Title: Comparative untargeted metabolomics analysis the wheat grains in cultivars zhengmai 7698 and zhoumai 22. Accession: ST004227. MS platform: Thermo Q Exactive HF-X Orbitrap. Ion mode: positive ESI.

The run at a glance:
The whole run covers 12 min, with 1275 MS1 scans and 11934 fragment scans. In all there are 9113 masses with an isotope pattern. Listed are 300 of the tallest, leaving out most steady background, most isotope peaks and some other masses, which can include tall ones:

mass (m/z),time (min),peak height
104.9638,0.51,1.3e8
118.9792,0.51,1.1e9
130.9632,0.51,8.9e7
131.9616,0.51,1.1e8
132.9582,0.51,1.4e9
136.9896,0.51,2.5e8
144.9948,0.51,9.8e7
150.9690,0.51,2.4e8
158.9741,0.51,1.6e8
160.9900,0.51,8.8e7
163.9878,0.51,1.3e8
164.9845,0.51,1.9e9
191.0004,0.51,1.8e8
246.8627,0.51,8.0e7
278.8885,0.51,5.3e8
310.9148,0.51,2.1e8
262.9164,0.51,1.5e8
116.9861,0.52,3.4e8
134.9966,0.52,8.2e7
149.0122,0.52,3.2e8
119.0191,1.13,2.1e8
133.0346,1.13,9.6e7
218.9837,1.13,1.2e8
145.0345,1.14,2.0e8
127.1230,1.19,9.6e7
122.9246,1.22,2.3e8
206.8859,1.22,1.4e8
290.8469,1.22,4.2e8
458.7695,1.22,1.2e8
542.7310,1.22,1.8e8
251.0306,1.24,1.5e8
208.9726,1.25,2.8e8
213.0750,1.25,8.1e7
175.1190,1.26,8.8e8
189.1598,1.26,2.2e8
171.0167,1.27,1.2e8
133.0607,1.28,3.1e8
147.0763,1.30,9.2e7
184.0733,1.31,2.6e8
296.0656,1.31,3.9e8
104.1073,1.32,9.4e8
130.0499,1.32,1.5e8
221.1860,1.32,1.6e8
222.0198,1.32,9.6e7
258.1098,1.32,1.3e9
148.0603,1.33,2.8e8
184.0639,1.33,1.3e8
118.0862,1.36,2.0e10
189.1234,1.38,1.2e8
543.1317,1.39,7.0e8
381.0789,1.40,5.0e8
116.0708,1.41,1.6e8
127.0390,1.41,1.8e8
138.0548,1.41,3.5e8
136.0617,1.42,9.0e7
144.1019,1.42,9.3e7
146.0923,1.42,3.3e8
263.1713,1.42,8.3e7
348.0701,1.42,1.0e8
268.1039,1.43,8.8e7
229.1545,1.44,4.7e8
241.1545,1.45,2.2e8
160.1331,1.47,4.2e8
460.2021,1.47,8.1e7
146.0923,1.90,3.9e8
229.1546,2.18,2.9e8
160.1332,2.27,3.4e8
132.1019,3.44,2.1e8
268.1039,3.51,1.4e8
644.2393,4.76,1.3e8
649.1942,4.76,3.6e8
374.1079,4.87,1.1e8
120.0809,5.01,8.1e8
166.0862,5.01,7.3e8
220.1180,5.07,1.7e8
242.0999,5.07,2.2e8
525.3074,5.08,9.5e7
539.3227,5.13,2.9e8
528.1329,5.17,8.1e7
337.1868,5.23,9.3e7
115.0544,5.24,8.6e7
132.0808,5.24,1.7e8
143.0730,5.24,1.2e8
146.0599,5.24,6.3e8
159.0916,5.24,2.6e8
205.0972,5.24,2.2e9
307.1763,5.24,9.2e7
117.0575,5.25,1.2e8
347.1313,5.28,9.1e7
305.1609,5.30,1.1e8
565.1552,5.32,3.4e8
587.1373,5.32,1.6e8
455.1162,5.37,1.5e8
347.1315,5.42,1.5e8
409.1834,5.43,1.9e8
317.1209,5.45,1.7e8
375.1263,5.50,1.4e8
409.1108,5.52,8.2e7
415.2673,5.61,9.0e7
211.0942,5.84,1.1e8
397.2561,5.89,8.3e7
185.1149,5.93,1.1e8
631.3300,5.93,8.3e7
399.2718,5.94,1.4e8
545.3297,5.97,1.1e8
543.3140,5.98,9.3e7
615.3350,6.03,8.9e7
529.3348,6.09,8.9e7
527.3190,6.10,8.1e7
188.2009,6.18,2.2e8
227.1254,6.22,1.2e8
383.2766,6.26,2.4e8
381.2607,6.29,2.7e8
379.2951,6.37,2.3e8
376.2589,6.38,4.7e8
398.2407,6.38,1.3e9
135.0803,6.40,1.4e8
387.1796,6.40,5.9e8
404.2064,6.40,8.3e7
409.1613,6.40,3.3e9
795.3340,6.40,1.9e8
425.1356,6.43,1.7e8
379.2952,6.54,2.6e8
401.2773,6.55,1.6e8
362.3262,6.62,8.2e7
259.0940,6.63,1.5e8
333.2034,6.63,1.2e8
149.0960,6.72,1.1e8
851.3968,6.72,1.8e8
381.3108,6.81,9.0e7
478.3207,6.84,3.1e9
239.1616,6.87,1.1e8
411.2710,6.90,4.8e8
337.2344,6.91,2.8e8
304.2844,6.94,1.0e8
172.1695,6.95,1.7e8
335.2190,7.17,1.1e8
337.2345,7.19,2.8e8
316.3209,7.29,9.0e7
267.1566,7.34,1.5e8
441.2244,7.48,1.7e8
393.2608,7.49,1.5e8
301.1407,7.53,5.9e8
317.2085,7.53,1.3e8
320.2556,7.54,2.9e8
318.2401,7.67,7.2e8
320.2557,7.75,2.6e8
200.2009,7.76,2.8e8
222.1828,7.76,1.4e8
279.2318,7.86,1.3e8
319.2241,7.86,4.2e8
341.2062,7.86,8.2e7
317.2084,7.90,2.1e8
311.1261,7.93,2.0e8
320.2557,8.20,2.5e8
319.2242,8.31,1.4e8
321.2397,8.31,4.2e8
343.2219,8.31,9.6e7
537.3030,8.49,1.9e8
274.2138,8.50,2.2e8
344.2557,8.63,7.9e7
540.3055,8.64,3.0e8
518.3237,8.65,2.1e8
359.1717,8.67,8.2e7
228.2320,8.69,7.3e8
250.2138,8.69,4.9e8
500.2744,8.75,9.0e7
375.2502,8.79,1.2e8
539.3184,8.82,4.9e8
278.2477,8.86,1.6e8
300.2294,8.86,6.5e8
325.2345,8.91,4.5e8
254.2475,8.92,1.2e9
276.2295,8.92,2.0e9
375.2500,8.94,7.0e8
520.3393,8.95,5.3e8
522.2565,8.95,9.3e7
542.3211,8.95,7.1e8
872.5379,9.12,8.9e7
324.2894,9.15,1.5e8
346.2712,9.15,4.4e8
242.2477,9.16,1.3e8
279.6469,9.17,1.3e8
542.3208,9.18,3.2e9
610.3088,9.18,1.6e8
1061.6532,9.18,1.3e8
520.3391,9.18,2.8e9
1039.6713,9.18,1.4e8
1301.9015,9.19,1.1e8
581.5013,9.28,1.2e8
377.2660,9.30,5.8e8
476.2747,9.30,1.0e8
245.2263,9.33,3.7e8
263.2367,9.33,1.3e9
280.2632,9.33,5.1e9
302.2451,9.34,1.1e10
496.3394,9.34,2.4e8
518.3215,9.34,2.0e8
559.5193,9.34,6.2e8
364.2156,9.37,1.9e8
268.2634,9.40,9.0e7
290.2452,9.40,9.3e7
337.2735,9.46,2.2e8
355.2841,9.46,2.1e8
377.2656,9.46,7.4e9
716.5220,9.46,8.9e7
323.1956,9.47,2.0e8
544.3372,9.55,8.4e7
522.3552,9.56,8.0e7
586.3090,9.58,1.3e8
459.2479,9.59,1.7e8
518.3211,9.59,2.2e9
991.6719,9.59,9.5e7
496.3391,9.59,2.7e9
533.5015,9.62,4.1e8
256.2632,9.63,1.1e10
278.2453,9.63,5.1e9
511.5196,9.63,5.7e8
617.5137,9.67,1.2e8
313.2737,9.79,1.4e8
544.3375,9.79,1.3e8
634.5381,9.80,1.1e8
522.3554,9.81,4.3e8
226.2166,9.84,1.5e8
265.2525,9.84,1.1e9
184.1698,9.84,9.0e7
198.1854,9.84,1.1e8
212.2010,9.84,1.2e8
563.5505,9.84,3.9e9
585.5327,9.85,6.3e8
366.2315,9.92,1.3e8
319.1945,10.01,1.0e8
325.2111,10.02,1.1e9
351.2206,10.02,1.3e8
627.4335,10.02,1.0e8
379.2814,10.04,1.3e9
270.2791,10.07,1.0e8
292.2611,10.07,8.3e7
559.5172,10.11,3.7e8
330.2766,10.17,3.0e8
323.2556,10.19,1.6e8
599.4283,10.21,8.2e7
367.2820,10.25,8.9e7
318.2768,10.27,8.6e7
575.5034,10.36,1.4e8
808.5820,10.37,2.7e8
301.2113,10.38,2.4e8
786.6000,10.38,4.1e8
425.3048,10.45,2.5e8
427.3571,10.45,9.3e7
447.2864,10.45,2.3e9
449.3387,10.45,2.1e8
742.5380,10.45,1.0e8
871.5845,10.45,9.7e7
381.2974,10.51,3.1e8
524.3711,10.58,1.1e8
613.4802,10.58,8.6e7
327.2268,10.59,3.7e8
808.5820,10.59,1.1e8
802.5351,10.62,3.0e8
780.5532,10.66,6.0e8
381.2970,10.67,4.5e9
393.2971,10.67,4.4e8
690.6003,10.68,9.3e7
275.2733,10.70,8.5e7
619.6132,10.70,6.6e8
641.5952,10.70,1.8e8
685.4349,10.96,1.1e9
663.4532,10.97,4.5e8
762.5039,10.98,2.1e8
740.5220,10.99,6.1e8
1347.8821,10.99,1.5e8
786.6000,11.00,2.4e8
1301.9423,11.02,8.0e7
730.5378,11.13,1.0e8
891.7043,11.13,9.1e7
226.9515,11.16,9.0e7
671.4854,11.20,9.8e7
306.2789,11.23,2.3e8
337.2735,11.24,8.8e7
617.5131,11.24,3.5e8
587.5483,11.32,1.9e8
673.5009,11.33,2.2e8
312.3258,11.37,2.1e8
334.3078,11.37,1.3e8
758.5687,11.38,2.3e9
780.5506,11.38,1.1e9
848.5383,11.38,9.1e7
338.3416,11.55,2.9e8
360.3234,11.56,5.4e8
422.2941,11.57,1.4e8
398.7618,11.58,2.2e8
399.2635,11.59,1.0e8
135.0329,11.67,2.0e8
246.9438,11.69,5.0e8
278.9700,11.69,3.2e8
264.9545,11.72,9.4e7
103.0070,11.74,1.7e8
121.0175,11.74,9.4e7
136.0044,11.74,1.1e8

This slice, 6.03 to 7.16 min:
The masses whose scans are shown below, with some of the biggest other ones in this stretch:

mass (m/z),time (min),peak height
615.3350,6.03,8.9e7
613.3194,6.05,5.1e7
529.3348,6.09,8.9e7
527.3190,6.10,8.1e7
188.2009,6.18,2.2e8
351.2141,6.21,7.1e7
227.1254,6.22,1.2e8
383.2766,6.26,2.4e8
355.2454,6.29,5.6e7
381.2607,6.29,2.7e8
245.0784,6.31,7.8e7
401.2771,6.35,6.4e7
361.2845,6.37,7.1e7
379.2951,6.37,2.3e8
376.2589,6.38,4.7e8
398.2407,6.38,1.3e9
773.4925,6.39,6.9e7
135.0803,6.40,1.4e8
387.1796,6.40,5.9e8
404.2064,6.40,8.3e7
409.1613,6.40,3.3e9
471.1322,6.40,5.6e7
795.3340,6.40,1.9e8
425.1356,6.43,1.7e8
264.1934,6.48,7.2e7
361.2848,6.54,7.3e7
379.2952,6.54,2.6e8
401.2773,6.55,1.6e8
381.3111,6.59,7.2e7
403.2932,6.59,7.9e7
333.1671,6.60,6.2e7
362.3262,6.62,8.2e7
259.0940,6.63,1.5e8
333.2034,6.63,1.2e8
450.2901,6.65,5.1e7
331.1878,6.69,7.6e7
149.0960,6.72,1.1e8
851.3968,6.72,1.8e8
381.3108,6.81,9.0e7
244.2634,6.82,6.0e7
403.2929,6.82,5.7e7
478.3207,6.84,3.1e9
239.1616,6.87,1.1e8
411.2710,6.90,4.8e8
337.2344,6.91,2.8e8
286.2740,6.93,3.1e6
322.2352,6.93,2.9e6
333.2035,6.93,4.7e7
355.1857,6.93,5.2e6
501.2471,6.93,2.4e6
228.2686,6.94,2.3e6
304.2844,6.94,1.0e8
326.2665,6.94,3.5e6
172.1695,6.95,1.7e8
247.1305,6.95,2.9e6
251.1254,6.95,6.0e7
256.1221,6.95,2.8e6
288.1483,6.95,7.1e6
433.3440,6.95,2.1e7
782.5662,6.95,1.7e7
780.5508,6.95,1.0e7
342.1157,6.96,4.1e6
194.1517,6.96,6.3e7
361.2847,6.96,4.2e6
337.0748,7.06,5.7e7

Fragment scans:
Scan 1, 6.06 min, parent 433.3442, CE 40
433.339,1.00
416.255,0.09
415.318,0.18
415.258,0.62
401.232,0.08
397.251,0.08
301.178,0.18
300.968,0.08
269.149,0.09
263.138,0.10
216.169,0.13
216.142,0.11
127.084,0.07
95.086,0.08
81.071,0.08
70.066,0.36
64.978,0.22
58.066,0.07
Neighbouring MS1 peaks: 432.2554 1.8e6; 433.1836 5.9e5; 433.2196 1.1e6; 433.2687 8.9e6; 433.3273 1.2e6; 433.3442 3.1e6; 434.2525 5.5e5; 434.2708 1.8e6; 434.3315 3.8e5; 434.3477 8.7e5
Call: Low-mass fragments fit 95.086 C7H11+, 81.071 C6H9+, 70.066 C4H8N+. Possible markers: 70.066 (proline immonium). The spectrum may be mixed.

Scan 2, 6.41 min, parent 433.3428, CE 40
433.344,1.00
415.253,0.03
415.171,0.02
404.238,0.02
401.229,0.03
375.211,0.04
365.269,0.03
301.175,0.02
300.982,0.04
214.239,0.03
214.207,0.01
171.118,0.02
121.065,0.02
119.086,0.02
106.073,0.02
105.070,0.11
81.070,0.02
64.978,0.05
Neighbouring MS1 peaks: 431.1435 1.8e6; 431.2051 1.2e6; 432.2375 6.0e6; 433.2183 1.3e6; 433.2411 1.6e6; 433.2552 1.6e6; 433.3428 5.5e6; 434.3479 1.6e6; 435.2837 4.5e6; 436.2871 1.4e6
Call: Ion formula probably C29H46NaO+. Another ion of the same compound would help confirm this.

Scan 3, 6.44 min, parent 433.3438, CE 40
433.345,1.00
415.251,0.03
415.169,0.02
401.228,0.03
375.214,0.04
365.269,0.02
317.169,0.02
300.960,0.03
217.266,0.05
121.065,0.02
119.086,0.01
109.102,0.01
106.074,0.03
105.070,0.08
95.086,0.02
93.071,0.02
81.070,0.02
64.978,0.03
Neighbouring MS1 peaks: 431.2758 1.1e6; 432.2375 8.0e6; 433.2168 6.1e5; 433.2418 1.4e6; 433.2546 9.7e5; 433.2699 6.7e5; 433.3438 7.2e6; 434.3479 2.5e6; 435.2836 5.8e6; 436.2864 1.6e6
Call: Ion formula probably C29H46NaO+. Another ion of the same compound would help confirm this.

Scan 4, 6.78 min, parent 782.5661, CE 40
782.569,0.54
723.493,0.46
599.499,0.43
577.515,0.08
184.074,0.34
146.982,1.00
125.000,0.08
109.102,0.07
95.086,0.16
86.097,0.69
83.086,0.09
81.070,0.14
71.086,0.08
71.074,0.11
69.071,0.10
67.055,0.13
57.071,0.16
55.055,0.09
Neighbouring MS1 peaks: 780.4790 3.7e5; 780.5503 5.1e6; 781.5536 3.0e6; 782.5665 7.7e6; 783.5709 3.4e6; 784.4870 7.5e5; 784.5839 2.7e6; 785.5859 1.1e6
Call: Ion formula probably C42H82NNaO8P+. Likely class: Glycerophospholipids.
Peaks:
  55.055 C4H7+
  57.071 C4H9+
  67.055 C5H7+
  69.071 C5H9+
  71.086 C5H11+
  81.070 C6H9+
  83.086 C6H11+
  86.097 C5H12N+
  95.086 C7H11+
  109.102 C8H13+
  146.982 C2H5NaO4P+
  782.569 C42H82NNaO8P+ precursor

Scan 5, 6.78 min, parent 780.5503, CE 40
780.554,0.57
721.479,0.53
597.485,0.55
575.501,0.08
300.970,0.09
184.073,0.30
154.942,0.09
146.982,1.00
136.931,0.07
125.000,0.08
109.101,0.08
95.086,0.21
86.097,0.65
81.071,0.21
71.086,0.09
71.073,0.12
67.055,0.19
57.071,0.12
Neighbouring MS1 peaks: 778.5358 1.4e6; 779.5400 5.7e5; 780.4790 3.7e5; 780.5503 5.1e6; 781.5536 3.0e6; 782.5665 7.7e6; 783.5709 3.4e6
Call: C42H80NNaO8P+; most likely C42H80NO8P as [M+Na]+. No structure assigned. Likely class: Glycerophospholipids.
Peaks:
  57.071 C4H9+
  67.055 C5H7+
  71.086 C5H11+
  81.071 C6H9+
  86.097 C5H12N+
  95.086 C7H11+
  109.101 C8H13+
  146.982 C2H5NaO4P+
  575.501 C35H68NaO4+
  721.479 C39H71NaO8P+ (C3H9N lost)
  780.554 C42H80NNaO8P+ precursor

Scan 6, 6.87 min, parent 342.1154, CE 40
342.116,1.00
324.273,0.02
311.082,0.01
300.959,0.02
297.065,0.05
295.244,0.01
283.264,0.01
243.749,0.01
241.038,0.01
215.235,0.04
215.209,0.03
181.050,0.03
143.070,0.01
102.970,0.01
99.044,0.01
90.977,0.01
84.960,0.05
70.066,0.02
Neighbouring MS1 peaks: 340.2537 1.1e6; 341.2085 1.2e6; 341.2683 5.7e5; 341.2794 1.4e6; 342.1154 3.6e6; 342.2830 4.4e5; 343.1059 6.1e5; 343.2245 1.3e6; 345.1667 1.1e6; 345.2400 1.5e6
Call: Low-mass fragments fit 143.070 C7H11O3+, 99.044 C5H7O2+, 70.066 C4H8N+. Possible markers: 70.066 (proline immonium).

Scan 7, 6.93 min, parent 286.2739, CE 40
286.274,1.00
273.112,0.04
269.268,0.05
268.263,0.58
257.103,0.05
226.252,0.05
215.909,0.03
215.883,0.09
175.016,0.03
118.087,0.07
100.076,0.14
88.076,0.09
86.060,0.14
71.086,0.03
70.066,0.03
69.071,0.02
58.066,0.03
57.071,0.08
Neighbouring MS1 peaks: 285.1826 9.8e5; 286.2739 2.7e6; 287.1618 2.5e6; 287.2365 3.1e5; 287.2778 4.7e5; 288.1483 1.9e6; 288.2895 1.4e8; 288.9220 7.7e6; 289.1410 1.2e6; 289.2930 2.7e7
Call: C17H36NO2+; most likely C17H35NO2 as [M+H]+. No structure assigned.
Peaks:
  57.071 C4H9+
  58.066 C3H8N+
  69.071 C5H9+
  70.066 C4H8N+
  71.086 C5H11+
  86.060 C4H8NO+
  88.076 C4H10NO+
  100.076 C5H10NO+
  118.087 C5H12NO2+
  268.263 C17H34NO+ (H2O lost)
  286.274 C17H36NO2+ precursor

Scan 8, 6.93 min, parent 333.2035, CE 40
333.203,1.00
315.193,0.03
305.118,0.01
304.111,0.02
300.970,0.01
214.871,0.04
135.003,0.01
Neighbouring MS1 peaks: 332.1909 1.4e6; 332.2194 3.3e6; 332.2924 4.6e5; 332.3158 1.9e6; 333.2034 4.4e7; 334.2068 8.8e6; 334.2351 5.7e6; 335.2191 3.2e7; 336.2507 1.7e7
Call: C18H30NaO4+; most likely C18H30O4 as [M+Na]+. No structure assigned.

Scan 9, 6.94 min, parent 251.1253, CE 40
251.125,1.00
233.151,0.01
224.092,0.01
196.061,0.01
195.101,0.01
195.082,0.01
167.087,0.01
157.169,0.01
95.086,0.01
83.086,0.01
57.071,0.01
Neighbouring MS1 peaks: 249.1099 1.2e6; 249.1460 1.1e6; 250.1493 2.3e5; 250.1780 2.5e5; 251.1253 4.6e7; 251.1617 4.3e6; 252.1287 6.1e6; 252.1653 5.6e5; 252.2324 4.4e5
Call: Composition C12H20NaO4+; not identified further. A better scan would help confirm this.

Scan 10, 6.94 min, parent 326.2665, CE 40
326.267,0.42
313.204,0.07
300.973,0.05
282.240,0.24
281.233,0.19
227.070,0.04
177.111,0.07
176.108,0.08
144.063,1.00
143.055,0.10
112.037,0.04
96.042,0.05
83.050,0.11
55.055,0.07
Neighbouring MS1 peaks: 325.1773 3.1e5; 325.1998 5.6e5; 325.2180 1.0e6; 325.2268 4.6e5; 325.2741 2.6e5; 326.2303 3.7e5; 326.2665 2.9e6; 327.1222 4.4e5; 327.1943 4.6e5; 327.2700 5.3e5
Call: Ion formula probably C17H37NNaO3+. Another ion of the same compound would help confirm this.
Peaks:
  55.055 C4H7+
  83.050 C5H7O+
  96.042 C3H7NNaO+
  112.037 C3H7NNaO2+
  144.063 C4H11NNaO3+
  282.240 C15H33NNaO2+ (C2H4O lost)
  326.267 C17H37NNaO3+ precursor

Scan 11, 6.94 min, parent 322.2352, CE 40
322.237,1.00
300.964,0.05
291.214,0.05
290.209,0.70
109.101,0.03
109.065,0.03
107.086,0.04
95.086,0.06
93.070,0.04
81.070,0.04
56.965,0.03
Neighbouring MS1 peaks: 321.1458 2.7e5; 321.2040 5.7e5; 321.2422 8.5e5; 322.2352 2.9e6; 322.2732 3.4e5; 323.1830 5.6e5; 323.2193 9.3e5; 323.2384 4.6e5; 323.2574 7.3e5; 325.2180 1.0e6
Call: Neutral losses: CH4O to 290.209. Low-mass fragments fit 107.086 C8H11+, 95.086 C7H11+, 93.070 C7H9+, 81.070 C6H9+.

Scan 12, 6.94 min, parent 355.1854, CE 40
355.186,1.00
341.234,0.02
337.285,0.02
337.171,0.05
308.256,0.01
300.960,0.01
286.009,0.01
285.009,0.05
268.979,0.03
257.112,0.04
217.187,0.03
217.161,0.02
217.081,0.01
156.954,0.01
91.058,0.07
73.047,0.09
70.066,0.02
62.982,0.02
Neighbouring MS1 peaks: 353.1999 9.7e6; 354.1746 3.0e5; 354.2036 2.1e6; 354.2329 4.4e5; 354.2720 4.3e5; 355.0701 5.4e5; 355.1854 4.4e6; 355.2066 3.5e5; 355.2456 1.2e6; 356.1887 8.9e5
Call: Elutes with scan 8, and together they fit one molecule, C18H30O4, as [M+Na]+ there and [M+2Na-H]+ here. Without that clue: Likely calcium adduct ion: CaC17H33NO2S+.

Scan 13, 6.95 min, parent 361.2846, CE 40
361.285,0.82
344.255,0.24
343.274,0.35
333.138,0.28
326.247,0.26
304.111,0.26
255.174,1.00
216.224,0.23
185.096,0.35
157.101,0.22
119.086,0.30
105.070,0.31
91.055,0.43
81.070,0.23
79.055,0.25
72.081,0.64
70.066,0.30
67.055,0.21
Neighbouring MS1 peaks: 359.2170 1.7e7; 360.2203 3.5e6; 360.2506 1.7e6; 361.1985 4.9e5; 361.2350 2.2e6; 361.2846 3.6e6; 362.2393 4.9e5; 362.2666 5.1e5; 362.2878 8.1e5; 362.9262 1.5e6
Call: Ion formula probably C22H37N2O2+. This spectrum alone may not be enough to confirm it.
Peaks:
  67.055 C5H7+
  70.066 C4H8N+
  72.081 C4H10N+
  79.055 C6H7+
  81.070 C6H9+
  91.055 C7H7+
  105.070 C8H9+
  119.086 C9H11+
  157.101 C12H13+
  185.096 C13H13O+
  361.285 C22H37N2O2+ precursor

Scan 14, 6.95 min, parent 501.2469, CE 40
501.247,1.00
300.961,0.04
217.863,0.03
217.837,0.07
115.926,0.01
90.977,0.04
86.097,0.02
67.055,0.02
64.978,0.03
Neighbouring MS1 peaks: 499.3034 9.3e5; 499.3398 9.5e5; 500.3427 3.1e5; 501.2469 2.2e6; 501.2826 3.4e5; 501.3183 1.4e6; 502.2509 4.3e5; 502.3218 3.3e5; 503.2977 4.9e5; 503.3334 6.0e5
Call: Low-mass fragments fit 86.097 C5H12N+, 67.055 C5H7+. Possible markers: 86.097 (leucine or isoleucine immonium).

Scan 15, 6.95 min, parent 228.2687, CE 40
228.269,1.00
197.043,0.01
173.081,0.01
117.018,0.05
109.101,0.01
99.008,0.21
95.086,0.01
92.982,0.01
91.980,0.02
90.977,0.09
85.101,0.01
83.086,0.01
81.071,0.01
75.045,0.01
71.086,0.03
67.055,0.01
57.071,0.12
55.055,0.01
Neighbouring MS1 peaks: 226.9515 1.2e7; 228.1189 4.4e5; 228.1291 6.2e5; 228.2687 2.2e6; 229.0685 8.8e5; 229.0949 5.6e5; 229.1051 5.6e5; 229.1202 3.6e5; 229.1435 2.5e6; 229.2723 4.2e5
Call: Ion formula probably C15H34N+.

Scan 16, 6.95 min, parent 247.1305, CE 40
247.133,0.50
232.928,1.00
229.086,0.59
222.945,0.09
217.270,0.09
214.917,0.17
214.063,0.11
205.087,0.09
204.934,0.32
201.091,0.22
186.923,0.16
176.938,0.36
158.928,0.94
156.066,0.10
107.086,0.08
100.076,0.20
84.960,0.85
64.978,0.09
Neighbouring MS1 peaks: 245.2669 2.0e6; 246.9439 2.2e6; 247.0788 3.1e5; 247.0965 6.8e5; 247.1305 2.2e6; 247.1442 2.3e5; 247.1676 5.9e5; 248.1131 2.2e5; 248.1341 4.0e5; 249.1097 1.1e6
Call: Ion formula probably C13H20NaO3+. A better scan would help confirm this. Much of the strong signal is not assigned to this ion. The spectrum may be mixed.

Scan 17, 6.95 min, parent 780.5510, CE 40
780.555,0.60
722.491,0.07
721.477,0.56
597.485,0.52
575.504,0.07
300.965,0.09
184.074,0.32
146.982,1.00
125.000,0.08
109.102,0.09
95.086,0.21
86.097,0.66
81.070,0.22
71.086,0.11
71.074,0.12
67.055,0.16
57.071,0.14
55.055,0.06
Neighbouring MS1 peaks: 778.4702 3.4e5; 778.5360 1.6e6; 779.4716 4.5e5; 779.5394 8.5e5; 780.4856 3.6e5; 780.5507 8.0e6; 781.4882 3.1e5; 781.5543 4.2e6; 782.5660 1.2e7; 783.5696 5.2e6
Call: C42H80NNaO8P+; most likely C42H80NO8P as [M+Na]+. No structure assigned.
Peaks:
  55.055 C4H7+
  57.071 C4H9+
  67.055 C5H7+
  71.086 C5H11+
  81.070 C6H9+
  86.097 C5H12N+
  95.086 C7H11+
  109.102 C8H13+
  146.982 C2H5NaO4P+
  721.477 C39H71NaO8P+ (C3H9N lost)
  780.555 C42H80NNaO8P+ precursor

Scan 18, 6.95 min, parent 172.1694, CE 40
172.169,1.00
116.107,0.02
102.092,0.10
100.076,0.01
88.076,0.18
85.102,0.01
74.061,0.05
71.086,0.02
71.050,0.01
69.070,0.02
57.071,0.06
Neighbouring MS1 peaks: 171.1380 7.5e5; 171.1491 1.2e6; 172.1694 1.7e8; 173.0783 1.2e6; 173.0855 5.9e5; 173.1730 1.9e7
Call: [M+H]+ of C10H21NO, probably Decanamide, CCCCCCCCCC(N)=O. Likely class: Fatty Acyls.
Ranked candidates for C10H21NO [M+H]+:
  0.74 Decanamide, CCCCCCCCCC(N)=O
  0.26 none of these
Peaks:
  57.071 C4H9+
  69.070 C5H9+
  71.050 C4H7O+
  71.086 C5H11+
  74.061 C3H8NO+ (C7H14 lost)
  85.102 C6H13+ (C4H9NO lost)
  88.076 C4H10NO+ (C6H12 lost)
  100.076 C5H10NO+ (C5H12 lost)
  102.092 C5H12NO+ (C5H10 lost)
  116.107 C6H14NO+ (C4H8 lost)
  172.169 C10H22NO+ precursor

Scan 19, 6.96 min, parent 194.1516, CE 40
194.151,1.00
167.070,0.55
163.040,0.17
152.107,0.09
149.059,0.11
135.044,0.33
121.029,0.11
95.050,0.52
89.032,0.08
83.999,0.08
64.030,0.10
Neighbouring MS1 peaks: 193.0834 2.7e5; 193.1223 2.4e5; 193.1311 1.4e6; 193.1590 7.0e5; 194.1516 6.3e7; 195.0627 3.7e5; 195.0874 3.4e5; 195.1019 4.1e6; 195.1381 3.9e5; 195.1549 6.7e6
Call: Elutes with scan 18, and together they fit one molecule, C10H21NO, as [M+H]+ there and [M+Na]+ here. That would make the ion C10H21NNaO+.

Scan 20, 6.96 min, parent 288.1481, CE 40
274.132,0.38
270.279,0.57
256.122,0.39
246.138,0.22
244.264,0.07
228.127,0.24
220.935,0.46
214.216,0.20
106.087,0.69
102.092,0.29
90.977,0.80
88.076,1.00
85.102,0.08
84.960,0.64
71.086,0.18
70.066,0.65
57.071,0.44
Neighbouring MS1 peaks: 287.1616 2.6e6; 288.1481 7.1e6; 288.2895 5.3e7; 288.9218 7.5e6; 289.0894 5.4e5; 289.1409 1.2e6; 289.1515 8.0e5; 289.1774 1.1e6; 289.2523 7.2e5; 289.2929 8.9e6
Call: Neutral losses: CH4O to 256.122. Low-mass fragments fit 106.087 C4H12NO2+, 102.092 C5H12NO+, 88.076 C4H10NO+, 85.102 C6H13+, 71.086 C5H11+, 70.066 C4H8N+, 57.071 C4H9+. Possible markers: 70.066 (proline immonium). The spectrum may be mixed.

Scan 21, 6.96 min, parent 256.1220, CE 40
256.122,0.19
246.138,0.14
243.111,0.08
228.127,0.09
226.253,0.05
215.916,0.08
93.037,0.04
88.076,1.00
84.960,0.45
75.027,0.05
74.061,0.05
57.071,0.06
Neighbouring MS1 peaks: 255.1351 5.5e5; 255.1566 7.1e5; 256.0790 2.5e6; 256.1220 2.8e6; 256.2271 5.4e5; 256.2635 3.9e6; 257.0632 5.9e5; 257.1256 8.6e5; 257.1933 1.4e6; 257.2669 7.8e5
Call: Low-mass fragments fit 88.076 C4H10NO+, 57.071 C4H9+. The spectrum may be mixed.

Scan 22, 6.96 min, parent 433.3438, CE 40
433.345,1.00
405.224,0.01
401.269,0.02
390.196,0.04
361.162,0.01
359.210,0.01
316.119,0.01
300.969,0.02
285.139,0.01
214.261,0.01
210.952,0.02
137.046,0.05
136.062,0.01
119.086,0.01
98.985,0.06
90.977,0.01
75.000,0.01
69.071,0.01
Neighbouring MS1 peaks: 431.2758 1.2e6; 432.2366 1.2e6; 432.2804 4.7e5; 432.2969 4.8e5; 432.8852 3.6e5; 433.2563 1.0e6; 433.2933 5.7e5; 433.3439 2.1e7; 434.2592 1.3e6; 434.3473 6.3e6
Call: Ion formula probably C29H46NaO+. Another ion of the same compound would help confirm this.

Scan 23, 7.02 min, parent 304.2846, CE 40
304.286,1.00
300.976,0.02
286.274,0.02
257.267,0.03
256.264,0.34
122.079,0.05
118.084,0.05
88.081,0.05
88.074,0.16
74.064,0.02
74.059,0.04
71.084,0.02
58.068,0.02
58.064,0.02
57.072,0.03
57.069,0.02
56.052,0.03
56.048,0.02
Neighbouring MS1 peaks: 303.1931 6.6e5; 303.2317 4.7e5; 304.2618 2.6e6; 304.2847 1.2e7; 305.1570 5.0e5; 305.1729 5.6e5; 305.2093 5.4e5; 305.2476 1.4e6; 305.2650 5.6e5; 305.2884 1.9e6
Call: Ion formula probably C17H38NO3+. A better scan would help confirm this.

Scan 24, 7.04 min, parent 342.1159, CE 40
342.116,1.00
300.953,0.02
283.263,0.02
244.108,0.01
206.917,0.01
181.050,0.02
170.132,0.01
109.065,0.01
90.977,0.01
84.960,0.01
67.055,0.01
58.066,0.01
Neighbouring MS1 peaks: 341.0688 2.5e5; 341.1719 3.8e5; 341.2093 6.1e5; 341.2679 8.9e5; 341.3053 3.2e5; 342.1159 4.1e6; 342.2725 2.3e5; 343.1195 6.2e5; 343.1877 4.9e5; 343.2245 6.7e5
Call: Low-mass fragments fit 109.065 C7H9O+, 67.055 C5H7+, 58.066 C3H8N+.

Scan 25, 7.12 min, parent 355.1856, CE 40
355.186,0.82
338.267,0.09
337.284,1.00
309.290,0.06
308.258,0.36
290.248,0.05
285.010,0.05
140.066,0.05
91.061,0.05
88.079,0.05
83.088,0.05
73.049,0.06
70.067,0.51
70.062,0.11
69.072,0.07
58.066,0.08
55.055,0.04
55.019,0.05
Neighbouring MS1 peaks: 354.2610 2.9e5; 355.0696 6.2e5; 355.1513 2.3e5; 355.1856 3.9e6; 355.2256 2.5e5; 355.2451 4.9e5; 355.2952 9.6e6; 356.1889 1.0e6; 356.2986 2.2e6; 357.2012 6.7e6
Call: Elutes with scan 8, and together they fit one molecule, C18H30O4, as [M+Na]+ there and [M+2Na-H]+ here. Going by this scan only: Reads as metal adduct ion. A better scan would help confirm this. The spectrum may be mixed.

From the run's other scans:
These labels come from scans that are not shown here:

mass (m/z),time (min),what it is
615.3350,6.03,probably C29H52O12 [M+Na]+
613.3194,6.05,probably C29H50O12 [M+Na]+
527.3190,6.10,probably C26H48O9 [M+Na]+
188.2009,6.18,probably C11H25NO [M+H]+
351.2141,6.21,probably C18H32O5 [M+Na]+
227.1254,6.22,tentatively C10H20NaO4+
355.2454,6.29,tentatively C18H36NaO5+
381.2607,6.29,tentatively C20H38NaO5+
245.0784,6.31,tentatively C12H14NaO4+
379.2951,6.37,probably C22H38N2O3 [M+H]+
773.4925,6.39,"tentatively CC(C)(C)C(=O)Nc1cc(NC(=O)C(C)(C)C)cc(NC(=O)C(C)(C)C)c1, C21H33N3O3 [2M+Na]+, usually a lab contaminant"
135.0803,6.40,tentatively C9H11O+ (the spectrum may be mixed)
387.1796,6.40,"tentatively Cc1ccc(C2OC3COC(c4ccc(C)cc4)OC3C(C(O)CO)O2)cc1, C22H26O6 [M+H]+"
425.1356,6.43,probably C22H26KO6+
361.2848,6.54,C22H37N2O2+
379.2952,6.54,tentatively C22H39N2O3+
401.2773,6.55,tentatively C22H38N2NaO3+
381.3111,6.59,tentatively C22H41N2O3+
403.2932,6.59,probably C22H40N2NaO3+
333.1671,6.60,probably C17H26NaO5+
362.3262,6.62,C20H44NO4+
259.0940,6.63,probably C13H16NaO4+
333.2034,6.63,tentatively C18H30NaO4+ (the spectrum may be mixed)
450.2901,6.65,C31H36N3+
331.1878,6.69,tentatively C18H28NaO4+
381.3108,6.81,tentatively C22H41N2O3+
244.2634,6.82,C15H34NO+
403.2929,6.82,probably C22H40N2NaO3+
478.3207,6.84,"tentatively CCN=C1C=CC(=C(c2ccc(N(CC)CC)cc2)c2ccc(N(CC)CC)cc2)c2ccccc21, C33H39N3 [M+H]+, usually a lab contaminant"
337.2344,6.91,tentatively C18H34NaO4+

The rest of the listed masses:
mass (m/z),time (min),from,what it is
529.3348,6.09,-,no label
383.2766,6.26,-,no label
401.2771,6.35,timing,probably [M+Na]+ of the molecule that gives 379.2951 (C22H38N2O3)
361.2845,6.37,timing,probably [M+H-H2O]+ of the molecule that gives 379.2951 (C22H38N2O3)
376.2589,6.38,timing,"probably [M+H]+ of the molecule that gives 773.4925 (C21H33N3O3), usually a lab contaminant"
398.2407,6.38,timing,"probably [M+Na]+ of the molecule that gives 773.4925 (C21H33N3O3), usually a lab contaminant"
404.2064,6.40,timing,probably [M+NH4]+ of the molecule that gives 387.1796 (C22H26O6)
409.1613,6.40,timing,probably [M+Na]+ of the molecule that gives 387.1796 (C22H26O6)
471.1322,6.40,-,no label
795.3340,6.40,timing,probably [2M+Na]+ of the molecule that gives 387.1796 (C22H26O6)
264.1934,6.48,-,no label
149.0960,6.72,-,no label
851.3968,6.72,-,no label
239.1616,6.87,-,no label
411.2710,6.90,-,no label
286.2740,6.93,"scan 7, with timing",probably [M+H-H2O]+ of the molecule that gives 304.2844 (tentatively C17H37NO3)
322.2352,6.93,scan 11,no label
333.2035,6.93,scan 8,probably C18H30O4 [M+Na]+
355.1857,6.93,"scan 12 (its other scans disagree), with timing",probably [M+2Na-H]+ of the molecule that gives 333.2035 (C18H30O4)
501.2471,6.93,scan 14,no label
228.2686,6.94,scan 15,tentatively C15H34N+
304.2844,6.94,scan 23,"tentatively C17H38NO3+, which with 326.2665 and 286.2740 fits [M+H]+ of C17H37NO3"
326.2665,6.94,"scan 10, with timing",probably [M+Na]+ of the molecule that gives 304.2844 (tentatively C17H37NO3)
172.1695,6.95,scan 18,"likely Decanamide, C10H21NO [M+H]+"
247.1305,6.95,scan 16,tentatively C13H20NaO3+ (the spectrum may be mixed)
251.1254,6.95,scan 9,probably C12H20NaO4+
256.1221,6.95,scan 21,no label
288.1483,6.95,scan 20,no label
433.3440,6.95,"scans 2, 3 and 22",tentatively C29H46NaO+
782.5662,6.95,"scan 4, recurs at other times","tentatively C42H82NNaO8P+ (perhaps background, or a peak's tail)"
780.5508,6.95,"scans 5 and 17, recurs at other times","probably C42H80NO8P [M+Na]+ (perhaps background, or a peak's tail)"
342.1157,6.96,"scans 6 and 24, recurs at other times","no label (perhaps background, or a peak's tail)"
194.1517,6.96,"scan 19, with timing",probably [M+Na]+ of the molecule that gives 172.1695 (likely Decanamide)
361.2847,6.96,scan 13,tentatively C22H37N2O2+
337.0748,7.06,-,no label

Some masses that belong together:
- At 6.37 min, 3 masses probably come from one molecule, C22H38N2O3: 379.2951 [M+H]+, 401.2771 [M+Na]+ and 361.2845 [M+H-H2O]+.
- At 6.39 min, 3 masses probably come from one molecule, tentatively CC(C)(C)C(=O)Nc1cc(NC(=O)C(C)(C)C)cc(NC(=O)C(C)(C)C)c1 (C21H33N3O3), usually a lab contaminant: 773.4925 [2M+Na]+, 376.2589 [M+H]+ and 398.2407 [M+Na]+.
- At 6.40 min, 4 masses probably come from one molecule, tentatively Cc1ccc(C2OC3COC(c4ccc(C)cc4)OC3C(C(O)CO)O2)cc1 (C22H26O6): 387.1796 [M+H]+, 409.1613 [M+Na]+, 404.2064 [M+NH4]+ and 795.3340 [2M+Na]+.
- At 6.93 min, 2 masses probably come from one molecule, C18H30O4: 333.2035 [M+Na]+ and 355.1857 [M+2Na-H]+.
- At 6.94 min, 3 masses probably come from one molecule, C17H37NO3: 304.2844 [M+H]+, 326.2665 [M+Na]+ and 286.2740 [M+H-H2O]+.
- At 6.95 min, 2 masses probably come from one molecule, likely Decanamide (C10H21NO): 172.1695 [M+H]+ and 194.1517 [M+Na]+.